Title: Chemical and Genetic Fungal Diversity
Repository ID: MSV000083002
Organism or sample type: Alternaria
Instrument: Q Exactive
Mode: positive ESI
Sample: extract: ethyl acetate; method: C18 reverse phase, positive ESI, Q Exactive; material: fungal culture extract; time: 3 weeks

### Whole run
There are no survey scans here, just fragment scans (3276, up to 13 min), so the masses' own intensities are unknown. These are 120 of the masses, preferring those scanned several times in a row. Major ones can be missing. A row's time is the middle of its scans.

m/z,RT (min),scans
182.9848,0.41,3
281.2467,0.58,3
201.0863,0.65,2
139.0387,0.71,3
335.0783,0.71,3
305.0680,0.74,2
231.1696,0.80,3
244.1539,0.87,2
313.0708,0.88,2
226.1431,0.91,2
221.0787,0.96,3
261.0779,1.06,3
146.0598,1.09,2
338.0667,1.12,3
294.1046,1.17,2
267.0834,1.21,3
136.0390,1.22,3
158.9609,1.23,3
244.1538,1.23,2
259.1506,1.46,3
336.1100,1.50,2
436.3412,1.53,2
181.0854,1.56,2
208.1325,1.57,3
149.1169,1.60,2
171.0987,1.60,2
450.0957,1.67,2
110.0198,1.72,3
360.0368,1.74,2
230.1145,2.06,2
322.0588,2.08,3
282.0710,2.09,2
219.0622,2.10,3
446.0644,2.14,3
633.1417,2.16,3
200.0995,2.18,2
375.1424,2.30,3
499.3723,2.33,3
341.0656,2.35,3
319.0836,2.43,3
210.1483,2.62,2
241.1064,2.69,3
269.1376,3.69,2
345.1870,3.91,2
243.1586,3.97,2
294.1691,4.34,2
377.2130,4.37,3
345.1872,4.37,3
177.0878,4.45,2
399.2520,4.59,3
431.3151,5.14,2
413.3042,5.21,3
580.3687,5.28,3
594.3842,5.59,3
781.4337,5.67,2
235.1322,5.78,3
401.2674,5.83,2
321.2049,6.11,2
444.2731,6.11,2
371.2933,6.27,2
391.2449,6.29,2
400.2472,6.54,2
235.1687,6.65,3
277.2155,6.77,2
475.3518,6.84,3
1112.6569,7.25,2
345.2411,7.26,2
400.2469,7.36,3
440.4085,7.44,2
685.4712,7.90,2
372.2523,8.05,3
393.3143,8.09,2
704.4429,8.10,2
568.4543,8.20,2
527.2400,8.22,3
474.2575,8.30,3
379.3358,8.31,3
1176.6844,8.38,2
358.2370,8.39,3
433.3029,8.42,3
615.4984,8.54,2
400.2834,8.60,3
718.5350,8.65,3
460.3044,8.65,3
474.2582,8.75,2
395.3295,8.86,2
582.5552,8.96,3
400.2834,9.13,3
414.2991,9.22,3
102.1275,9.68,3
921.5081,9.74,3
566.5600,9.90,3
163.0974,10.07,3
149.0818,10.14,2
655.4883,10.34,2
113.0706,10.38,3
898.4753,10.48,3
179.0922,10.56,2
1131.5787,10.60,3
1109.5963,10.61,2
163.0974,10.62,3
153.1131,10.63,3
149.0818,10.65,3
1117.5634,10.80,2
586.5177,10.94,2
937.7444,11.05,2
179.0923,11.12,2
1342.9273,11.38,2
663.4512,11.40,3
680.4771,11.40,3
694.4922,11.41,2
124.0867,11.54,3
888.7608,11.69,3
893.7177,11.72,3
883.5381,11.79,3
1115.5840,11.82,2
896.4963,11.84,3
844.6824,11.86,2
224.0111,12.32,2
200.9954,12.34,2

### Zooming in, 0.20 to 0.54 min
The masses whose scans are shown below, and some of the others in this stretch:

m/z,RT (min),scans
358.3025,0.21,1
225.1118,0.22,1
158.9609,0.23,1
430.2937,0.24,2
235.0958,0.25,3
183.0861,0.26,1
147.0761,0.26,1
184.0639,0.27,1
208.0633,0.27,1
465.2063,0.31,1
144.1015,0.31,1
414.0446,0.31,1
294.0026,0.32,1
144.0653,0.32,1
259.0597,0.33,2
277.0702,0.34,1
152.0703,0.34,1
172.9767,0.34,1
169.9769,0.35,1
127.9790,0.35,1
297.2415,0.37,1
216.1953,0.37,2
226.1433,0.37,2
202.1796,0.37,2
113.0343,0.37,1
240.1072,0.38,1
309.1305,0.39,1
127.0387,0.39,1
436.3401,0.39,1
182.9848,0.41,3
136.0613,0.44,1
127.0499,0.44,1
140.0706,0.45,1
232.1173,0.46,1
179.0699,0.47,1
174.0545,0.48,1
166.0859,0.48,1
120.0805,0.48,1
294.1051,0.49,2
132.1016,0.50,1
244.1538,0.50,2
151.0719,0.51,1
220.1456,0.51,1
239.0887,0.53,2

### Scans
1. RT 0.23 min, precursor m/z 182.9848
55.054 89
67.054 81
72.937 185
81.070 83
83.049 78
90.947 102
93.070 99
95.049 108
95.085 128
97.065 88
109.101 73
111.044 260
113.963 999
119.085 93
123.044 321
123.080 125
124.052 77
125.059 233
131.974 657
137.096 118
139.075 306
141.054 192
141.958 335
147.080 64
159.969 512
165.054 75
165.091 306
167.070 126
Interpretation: Reads as iron adduct ion (FeC5H7N2O2+). A better scan would help confirm this. Estimated probability 0.92.

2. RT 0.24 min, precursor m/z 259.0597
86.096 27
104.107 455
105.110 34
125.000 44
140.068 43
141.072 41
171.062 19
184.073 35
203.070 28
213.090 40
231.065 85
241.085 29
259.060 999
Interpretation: Ion formula C14H11O5+; adduct and structure open. A better scan would help confirm this.

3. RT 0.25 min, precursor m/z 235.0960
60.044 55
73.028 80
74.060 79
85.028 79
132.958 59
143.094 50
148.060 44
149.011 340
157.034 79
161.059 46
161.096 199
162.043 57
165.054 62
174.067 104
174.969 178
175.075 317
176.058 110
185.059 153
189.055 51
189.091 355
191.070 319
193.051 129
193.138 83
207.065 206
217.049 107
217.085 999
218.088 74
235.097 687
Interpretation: Likely formula C13H14O4 ([M+H]+, ion C13H15O4+). Estimated probability 0.80.
Peak formulas, by exact mass: 73.028 = C3H5O2+; 85.028 = C4H5O2+; 161.059 = C10H9O2+ loss of C3H6O2; 161.096 = C11H13O+ loss of C2H2O3; 165.054 = C9H9O3+ loss of C4H6O; 174.067 = C11H10O2+•; 175.075 = C11H11O2+ loss of C2H4O2; 185.059 = C12H9O2+; 189.055 = C11H9O3+ loss of C2H6O; 189.091 = C12H13O2+ loss of CH2O2; 191.070 = C11H11O3+ loss of C2H4O; 207.065 = C11H11O4+ loss of C2H4; 217.085 = C13H13O3+ loss of H2O; 235.097 = C13H15O4+ (precursor)

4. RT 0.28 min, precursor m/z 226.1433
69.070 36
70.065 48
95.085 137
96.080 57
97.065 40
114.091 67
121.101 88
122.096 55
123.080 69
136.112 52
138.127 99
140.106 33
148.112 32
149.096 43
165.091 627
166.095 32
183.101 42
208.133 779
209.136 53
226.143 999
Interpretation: Likely formula C12H19NO3 ([M+H]+, ion C12H20NO3+). Estimated probability 0.90.
Peak formulas, by exact mass: 69.070 = C5H9+; 70.065 = C4H8N+; 95.085 = C7H11+; 96.080 = C6H10N+; 97.065 = C6H9O+; 114.091 = C6H12NO+; 121.101 = C9H13+; 122.096 = C8H12N+; 123.080 = C8H11O+; 136.112 = C9H14N+ loss of C3H6O3; 138.127 = C9H16N+ loss of C3H4O3; 140.106 = C8H14NO+ loss of C4H6O2; 148.112 = C10H14N+ loss of C2H6O3; 149.096 = C10H13O+ loss of C2H7NO2; 165.091 = C10H13O2+ loss of C2H7NO; 183.101 = C10H15O3+ loss of C2H5N; 208.133 = C12H18NO2+ loss of H2O; 226.143 = C12H20NO3+ (precursor)

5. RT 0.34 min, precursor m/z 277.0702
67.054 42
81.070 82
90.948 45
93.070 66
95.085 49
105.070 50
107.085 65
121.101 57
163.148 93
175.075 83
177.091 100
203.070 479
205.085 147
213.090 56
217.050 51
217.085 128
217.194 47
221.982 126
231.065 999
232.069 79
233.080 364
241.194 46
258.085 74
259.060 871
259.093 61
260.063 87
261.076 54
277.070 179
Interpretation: Likely formula C14H12O6 ([M+H]+, ion C14H13O6+). Estimated probability 0.95.
Peak formulas, by exact mass: 67.054 = C5H7+; 81.070 = C6H9+; 93.070 = C7H9+; 105.070 = C8H9+; 175.075 = C11H11O2+; 177.091 = C11H13O2+ loss of C3O4; 203.070 = C12H11O3+ loss of C2H2O3; 205.085 = C12H13O3+ loss of C2O3; 217.050 = C12H9O4+ loss of C2H4O2; 231.065 = C13H11O4+ loss of CH2O2; 233.080 = C13H13O4+ loss of CO2; 259.060 = C14H11O5+ loss of H2O; 277.070 = C14H13O6+ (precursor)

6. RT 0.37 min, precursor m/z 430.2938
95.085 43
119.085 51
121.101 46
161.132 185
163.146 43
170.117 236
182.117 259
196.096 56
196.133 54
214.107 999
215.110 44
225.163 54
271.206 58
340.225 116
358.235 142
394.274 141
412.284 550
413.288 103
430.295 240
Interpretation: Level 2: C26H39NO4 | [M+H]+ | CCC(C)c1c(O)c(C(=O)C2C3C(C)CC(C)CC3C=CC2C2(C)OC2C)c(O)n1C.
Peak formulas, by exact mass: 95.085 = C7H11+; 119.085 = C9H11+; 121.101 = C9H13+; 161.132 = C12H17+; 170.117 = C9H16NO2+ from *c1c(O)c(C(C)CC)n(C)c1O; 182.117 = C10H16NO2+; 196.096 = C10H14NO3+ from *C(=O)c1c(O)c(C(C)CC)n(C)c1O; 196.133 = C11H18NO2+; 214.107 = C10H16NO4+; 225.163 = C17H21+; 394.274 = C26H36NO2+ loss of 2 H2O; 412.284 = C26H38NO3+ loss of H2O; 430.295 = C26H40NO4+ (precursor)

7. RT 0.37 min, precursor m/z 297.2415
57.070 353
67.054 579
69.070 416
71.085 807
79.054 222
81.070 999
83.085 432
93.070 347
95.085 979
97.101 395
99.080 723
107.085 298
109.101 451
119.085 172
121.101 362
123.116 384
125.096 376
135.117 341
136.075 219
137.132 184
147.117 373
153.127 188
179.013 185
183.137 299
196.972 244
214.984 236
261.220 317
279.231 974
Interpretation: Ion formula C18H33O3+; adduct and structure open. Estimated probability 1.00.
Peak formulas, by exact mass: 57.070 = C4H9+; 67.054 = C5H7+; 69.070 = C5H9+; 71.085 = C5H11+; 79.054 = C6H7+; 81.070 = C6H9+; 83.085 = C6H11+; 93.070 = C7H9+; 95.085 = C7H11+; 97.101 = C7H13+; 99.080 = C6H11O+; 107.085 = C8H11+; 109.101 = C8H13+; 119.085 = C9H11+; 121.101 = C9H13+; 123.116 = C9H15+; 125.096 = C8H13O+; 135.117 = C10H15+; 137.132 = C10H17+; 147.117 = C11H15+; 153.127 = C10H17O+; 183.137 = C11H19O2+; 261.220 = C18H29O+ loss of 2 H2O; 279.231 = C18H31O2+ loss of H2O

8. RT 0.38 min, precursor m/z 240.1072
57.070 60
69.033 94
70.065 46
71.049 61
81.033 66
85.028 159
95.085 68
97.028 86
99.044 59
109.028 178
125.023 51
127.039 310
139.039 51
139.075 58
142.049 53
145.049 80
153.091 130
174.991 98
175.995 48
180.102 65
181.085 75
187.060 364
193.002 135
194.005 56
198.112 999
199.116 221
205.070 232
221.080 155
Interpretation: Likely formula C8H14O7 ([M+NH4]+, ion C8H18NO7+).

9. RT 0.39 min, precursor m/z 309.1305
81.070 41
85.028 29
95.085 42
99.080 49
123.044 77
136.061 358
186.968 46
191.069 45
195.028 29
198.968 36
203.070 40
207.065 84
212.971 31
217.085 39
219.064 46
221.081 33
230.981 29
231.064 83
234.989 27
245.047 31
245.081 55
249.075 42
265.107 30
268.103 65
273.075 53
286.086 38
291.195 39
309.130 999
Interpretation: Likely formula C12H16N6O4 ([M+H]+, ion C12H17N6O4+). A better scan would help confirm this. Estimated probability 0.73.
Peak formulas, by exact mass: 81.070 = C6H9+; 85.028 = C4H5O2+; 95.085 = C7H11+; 99.080 = C6H11O+; 123.044 = C7H7O2+; 136.061 = C5H6N5+; 219.064 = C10H9N3O3+•; 231.064 = C11H9N3O3+•; 268.103 = C10H14N5O4+ loss of C2H3N; 309.130 = C12H17N6O4+ (precursor)
Chance of each structure for C12H16N6O4 [M+H]+: 0.22 NECA, CCNC(=O)C1OC(n2cnc3c(N)ncnc32)C(O)C1O; 0.78 none of these

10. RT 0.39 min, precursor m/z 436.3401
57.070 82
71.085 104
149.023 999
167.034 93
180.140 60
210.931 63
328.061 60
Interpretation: Likely formula C26H42O4 ([M+NH4]+, ion C26H46NO4+). Estimated probability 0.92.
Peak formulas, by exact mass: 57.070 = C4H9+; 71.085 = C5H11+; 149.023 = C8H5O3+; 167.034 = C8H7O4+
Chance of each structure for C26H42O4 [M+NH4]+: 0.11 Dinonyl phthalate, CCCCCCCCCOC(=O)c1ccccc1C(=O)OCCCCCCCCC; 0.05 Octyl decyl phthalate, CCCCCCCCCCOC(=O)c1ccccc1C(=O)OCCCCCCCC; 0.04 1-O-heptyl 2-O-undecyl benzene-1,2-dicarboxylate, CCCCCCCCCCCOC(=O)c1ccccc1C(=O)OCCCCCCC; 0.03 bis(2-ethylheptyl) benzene-1,2-dicarboxylate, CCCCCC(CC)COC(=O)c1ccccc1C(=O)OCC(CC)CCCCC; 0.77 none of these

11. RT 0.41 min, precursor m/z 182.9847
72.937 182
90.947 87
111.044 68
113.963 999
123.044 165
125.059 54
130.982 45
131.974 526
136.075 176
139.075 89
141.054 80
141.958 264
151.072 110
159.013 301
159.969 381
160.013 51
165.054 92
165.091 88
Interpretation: Reads as iron adduct ion (FeC5H7N2O2+). Estimated probability 0.93.

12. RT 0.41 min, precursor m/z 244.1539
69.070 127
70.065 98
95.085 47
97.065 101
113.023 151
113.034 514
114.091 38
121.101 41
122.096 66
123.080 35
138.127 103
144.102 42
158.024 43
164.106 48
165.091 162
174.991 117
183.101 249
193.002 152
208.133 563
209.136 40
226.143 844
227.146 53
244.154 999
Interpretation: Ion formula C12H22NO4+; adduct and structure open. Estimated probability 0.99.
Peak formulas, by exact mass: 69.070 = C5H9+; 70.065 = C4H8N+; 95.085 = C7H11+; 97.065 = C6H9O+; 113.023 = C5H5O3+; 114.091 = C6H12NO+; 121.101 = C9H13+; 122.096 = C8H12N+; 123.080 = C8H11O+; 138.127 = C9H16N+; 144.102 = C7H14NO2+; 164.106 = C10H14NO+; 165.091 = C10H13O2+; 183.101 = C10H15O3+ loss of C2H7NO; 208.133 = C12H18NO2+ loss of 2 H2O; 226.143 = C12H20NO3+ loss of H2O; 244.154 = C12H22NO4+ (precursor)

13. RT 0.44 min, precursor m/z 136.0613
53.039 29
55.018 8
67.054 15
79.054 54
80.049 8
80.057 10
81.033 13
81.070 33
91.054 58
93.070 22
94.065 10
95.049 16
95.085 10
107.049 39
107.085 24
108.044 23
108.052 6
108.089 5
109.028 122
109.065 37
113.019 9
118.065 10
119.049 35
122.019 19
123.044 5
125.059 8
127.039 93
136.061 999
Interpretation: Best ion formula, uncertain: C5H6N5+.

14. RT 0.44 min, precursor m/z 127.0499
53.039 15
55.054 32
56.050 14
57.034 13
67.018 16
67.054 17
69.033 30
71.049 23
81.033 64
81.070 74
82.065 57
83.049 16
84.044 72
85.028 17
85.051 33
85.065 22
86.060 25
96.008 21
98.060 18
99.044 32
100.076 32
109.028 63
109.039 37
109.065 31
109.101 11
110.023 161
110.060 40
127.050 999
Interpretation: Likely formula C5H6N2O2 ([M+H]+, ion C5H7N2O2+).

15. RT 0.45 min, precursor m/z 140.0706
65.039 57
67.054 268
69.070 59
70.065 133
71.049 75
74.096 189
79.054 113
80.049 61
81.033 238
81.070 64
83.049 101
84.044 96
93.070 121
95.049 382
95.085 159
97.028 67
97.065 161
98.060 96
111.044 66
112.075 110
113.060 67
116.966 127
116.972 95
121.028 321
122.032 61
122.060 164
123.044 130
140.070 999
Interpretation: Best ion formula, uncertain: C7H10NO2+. A better scan would help confirm this. Estimated probability 0.85.
Peak formulas, by exact mass: 65.039 = C5H5+ loss of C2H5NO2; 67.054 = C5H7+ loss of C2H3NO2; 69.070 = C5H9+ loss of C2HNO2; 70.065 = C4H8N+ loss of C3H2O2; 71.049 = C4H7O+ loss of C3H3NO; 79.054 = C6H7+ loss of CH3NO2; 80.049 = C5H6N+ loss of C2H4O2; 81.033 = C5H5O+ loss of C2H5NO; 81.070 = C6H9+ loss of CHNO2; 83.049 = C5H7O+ loss of C2H3NO; 84.044 = C4H6NO+ loss of C3H4O; 95.049 = C6H7O+ loss of CH3NO; 97.028 = C5H5O2+ loss of C2H5N; 97.065 = C6H9O+ loss of HNCO; 98.060 = C5H8NO+ loss of C2H2O; 111.044 = C6H7O2+ loss of CH3N; 112.075 = C6H10NO+ loss of CO; 113.060 = C6H9O2+ loss of HCN; 122.060 = C7H8NO+ loss of H2O; 123.044 = C7H7O2+ loss of NH3; 140.070 = C7H10NO2+ (precursor)

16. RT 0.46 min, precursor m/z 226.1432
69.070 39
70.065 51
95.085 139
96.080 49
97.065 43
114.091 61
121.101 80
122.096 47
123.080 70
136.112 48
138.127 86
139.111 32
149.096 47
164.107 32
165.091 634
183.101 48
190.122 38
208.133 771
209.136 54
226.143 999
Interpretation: Ion formula C12H20NO3+; adduct and structure open. Estimated probability 0.99.
Peak formulas, by exact mass: 69.070 = C5H9+; 70.065 = C4H8N+; 95.085 = C7H11+; 96.080 = C6H10N+; 97.065 = C6H9O+; 114.091 = C6H12NO+; 121.101 = C9H13+; 122.096 = C8H12N+; 123.080 = C8H11O+; 136.112 = C9H14N+ loss of C3H6O3; 138.127 = C9H16N+ loss of C3H4O3; 139.111 = C9H15O+ loss of C3H5NO2; 149.096 = C10H13O+ loss of C2H7NO2; 164.107 = C10H14NO+ loss of C2H6O2; 165.091 = C10H13O2+ loss of C2H7NO; 183.101 = C10H15O3+ loss of C2H5N; 190.122 = C12H16NO+ loss of 2 H2O; 208.133 = C12H18NO2+ loss of H2O; 226.143 = C12H20NO3+ (precursor)

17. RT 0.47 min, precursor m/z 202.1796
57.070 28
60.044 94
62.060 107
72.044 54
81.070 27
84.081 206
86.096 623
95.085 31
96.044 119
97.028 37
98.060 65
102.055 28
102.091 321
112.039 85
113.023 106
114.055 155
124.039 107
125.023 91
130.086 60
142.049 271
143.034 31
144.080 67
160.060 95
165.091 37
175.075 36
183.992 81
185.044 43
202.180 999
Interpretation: Best ion formula, uncertain: C11H24NO2+. Estimated probability 0.63.
Peak formulas, by exact mass: 57.070 = C4H9+; 60.044 = C2H6NO+; 62.060 = C2H8NO+; 72.044 = C3H6NO+; 81.070 = C6H9+; 84.081 = C5H10N+; 86.096 = C5H12N+; 95.085 = C7H11+; 98.060 = C5H8NO+; 102.055 = C4H8NO2+; 102.091 = C5H12NO+; 130.086 = C6H12NO2+ loss of C5H12; 202.180 = C11H24NO2+ (precursor)

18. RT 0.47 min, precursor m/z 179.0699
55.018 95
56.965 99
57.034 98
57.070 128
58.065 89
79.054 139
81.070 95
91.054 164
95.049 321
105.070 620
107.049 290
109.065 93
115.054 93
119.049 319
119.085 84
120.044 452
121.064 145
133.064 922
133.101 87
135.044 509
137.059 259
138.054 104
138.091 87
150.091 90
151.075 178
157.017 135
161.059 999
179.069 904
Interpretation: Ion formula C10H11O3+; adduct and structure open. Estimated probability 1.00.
Peak formulas, by exact mass: 55.018 = C3H3O+; 57.034 = C3H5O+; 79.054 = C6H7+; 81.070 = C6H9+ loss of C4H2O3; 91.054 = C7H7+ loss of C3H4O3; 95.049 = C6H7O+ loss of C4H4O2; 105.070 = C8H9+ loss of C2H2O3; 107.049 = C7H7O+ loss of C3H4O2; 109.065 = C7H9O+ loss of C3H2O2; 115.054 = C9H7+ loss of CH2O2 + H2O; 119.049 = C8H7O+ loss of C2H4O2; 121.064 = C8H9O+ loss of C2H2O2; 133.064 = C9H9O+ loss of CH2O2; 135.044 = C8H7O2+ loss of C2H4O; 137.059 = C8H9O2+ loss of C2H2O; 151.075 = C9H11O2+ loss of CO; 161.059 = C10H9O2+ loss of H2O; 179.069 = C10H11O3+ (precursor)

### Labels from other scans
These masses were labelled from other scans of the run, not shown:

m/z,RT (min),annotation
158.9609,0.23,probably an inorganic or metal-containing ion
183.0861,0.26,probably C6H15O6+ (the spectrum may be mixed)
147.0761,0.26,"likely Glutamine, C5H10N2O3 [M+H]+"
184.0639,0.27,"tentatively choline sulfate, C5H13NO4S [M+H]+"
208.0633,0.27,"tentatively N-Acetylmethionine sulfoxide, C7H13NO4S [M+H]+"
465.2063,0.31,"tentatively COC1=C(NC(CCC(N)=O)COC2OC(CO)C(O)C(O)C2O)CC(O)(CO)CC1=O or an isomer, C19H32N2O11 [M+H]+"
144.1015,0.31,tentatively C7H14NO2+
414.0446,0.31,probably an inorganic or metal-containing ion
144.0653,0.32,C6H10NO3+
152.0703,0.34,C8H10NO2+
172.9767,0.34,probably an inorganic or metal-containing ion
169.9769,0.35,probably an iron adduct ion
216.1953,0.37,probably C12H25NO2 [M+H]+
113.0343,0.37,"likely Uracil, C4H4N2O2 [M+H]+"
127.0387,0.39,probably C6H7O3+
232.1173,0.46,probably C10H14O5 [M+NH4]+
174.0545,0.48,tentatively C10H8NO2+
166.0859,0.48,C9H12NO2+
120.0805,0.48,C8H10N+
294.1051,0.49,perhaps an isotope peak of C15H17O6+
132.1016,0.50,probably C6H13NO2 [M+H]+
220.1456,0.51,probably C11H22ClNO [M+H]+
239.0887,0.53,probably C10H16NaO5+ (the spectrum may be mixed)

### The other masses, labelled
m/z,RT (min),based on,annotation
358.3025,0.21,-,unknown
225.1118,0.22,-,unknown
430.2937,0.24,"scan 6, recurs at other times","putatively CCC(C)c1c(O)c(C(=O)C2C3C(C)CC(C)CC3C=CC2C2(C)OC2C)c(O)n1C, C26H39NO4 [M+H]+ (perhaps background, or a peak's tail)"
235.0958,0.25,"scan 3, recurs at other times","probably C13H14O4 [M+H]+ (perhaps background, or a peak's tail)"
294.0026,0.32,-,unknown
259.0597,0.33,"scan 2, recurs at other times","probably C14H11O5+ (perhaps background, or a peak's tail)"
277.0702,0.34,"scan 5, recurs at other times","probably C14H12O6 [M+H]+ (perhaps background, or a peak's tail)"
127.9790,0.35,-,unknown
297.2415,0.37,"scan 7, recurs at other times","C18H33O3+ (perhaps background, or a peak's tail)"
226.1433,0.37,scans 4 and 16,probably C12H19NO3 [M+H]+
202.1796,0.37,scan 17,tentatively C11H24NO2+
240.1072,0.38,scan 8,probably C8H14O7 [M+NH4]+
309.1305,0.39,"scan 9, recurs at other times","probably C12H16N6O4 [M+H]+ (perhaps background, or a peak's tail)"
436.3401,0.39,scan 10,probably C26H42O4 [M+NH4]+
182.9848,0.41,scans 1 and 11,probably an iron adduct ion
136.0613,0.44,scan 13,tentatively C5H6N5+
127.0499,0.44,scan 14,probably C5H6N2O2 [M+H]+
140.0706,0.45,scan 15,tentatively C7H10NO2+
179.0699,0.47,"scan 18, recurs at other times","C10H11O3+ (perhaps background, or a peak's tail)"
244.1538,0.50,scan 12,C12H22NO4+
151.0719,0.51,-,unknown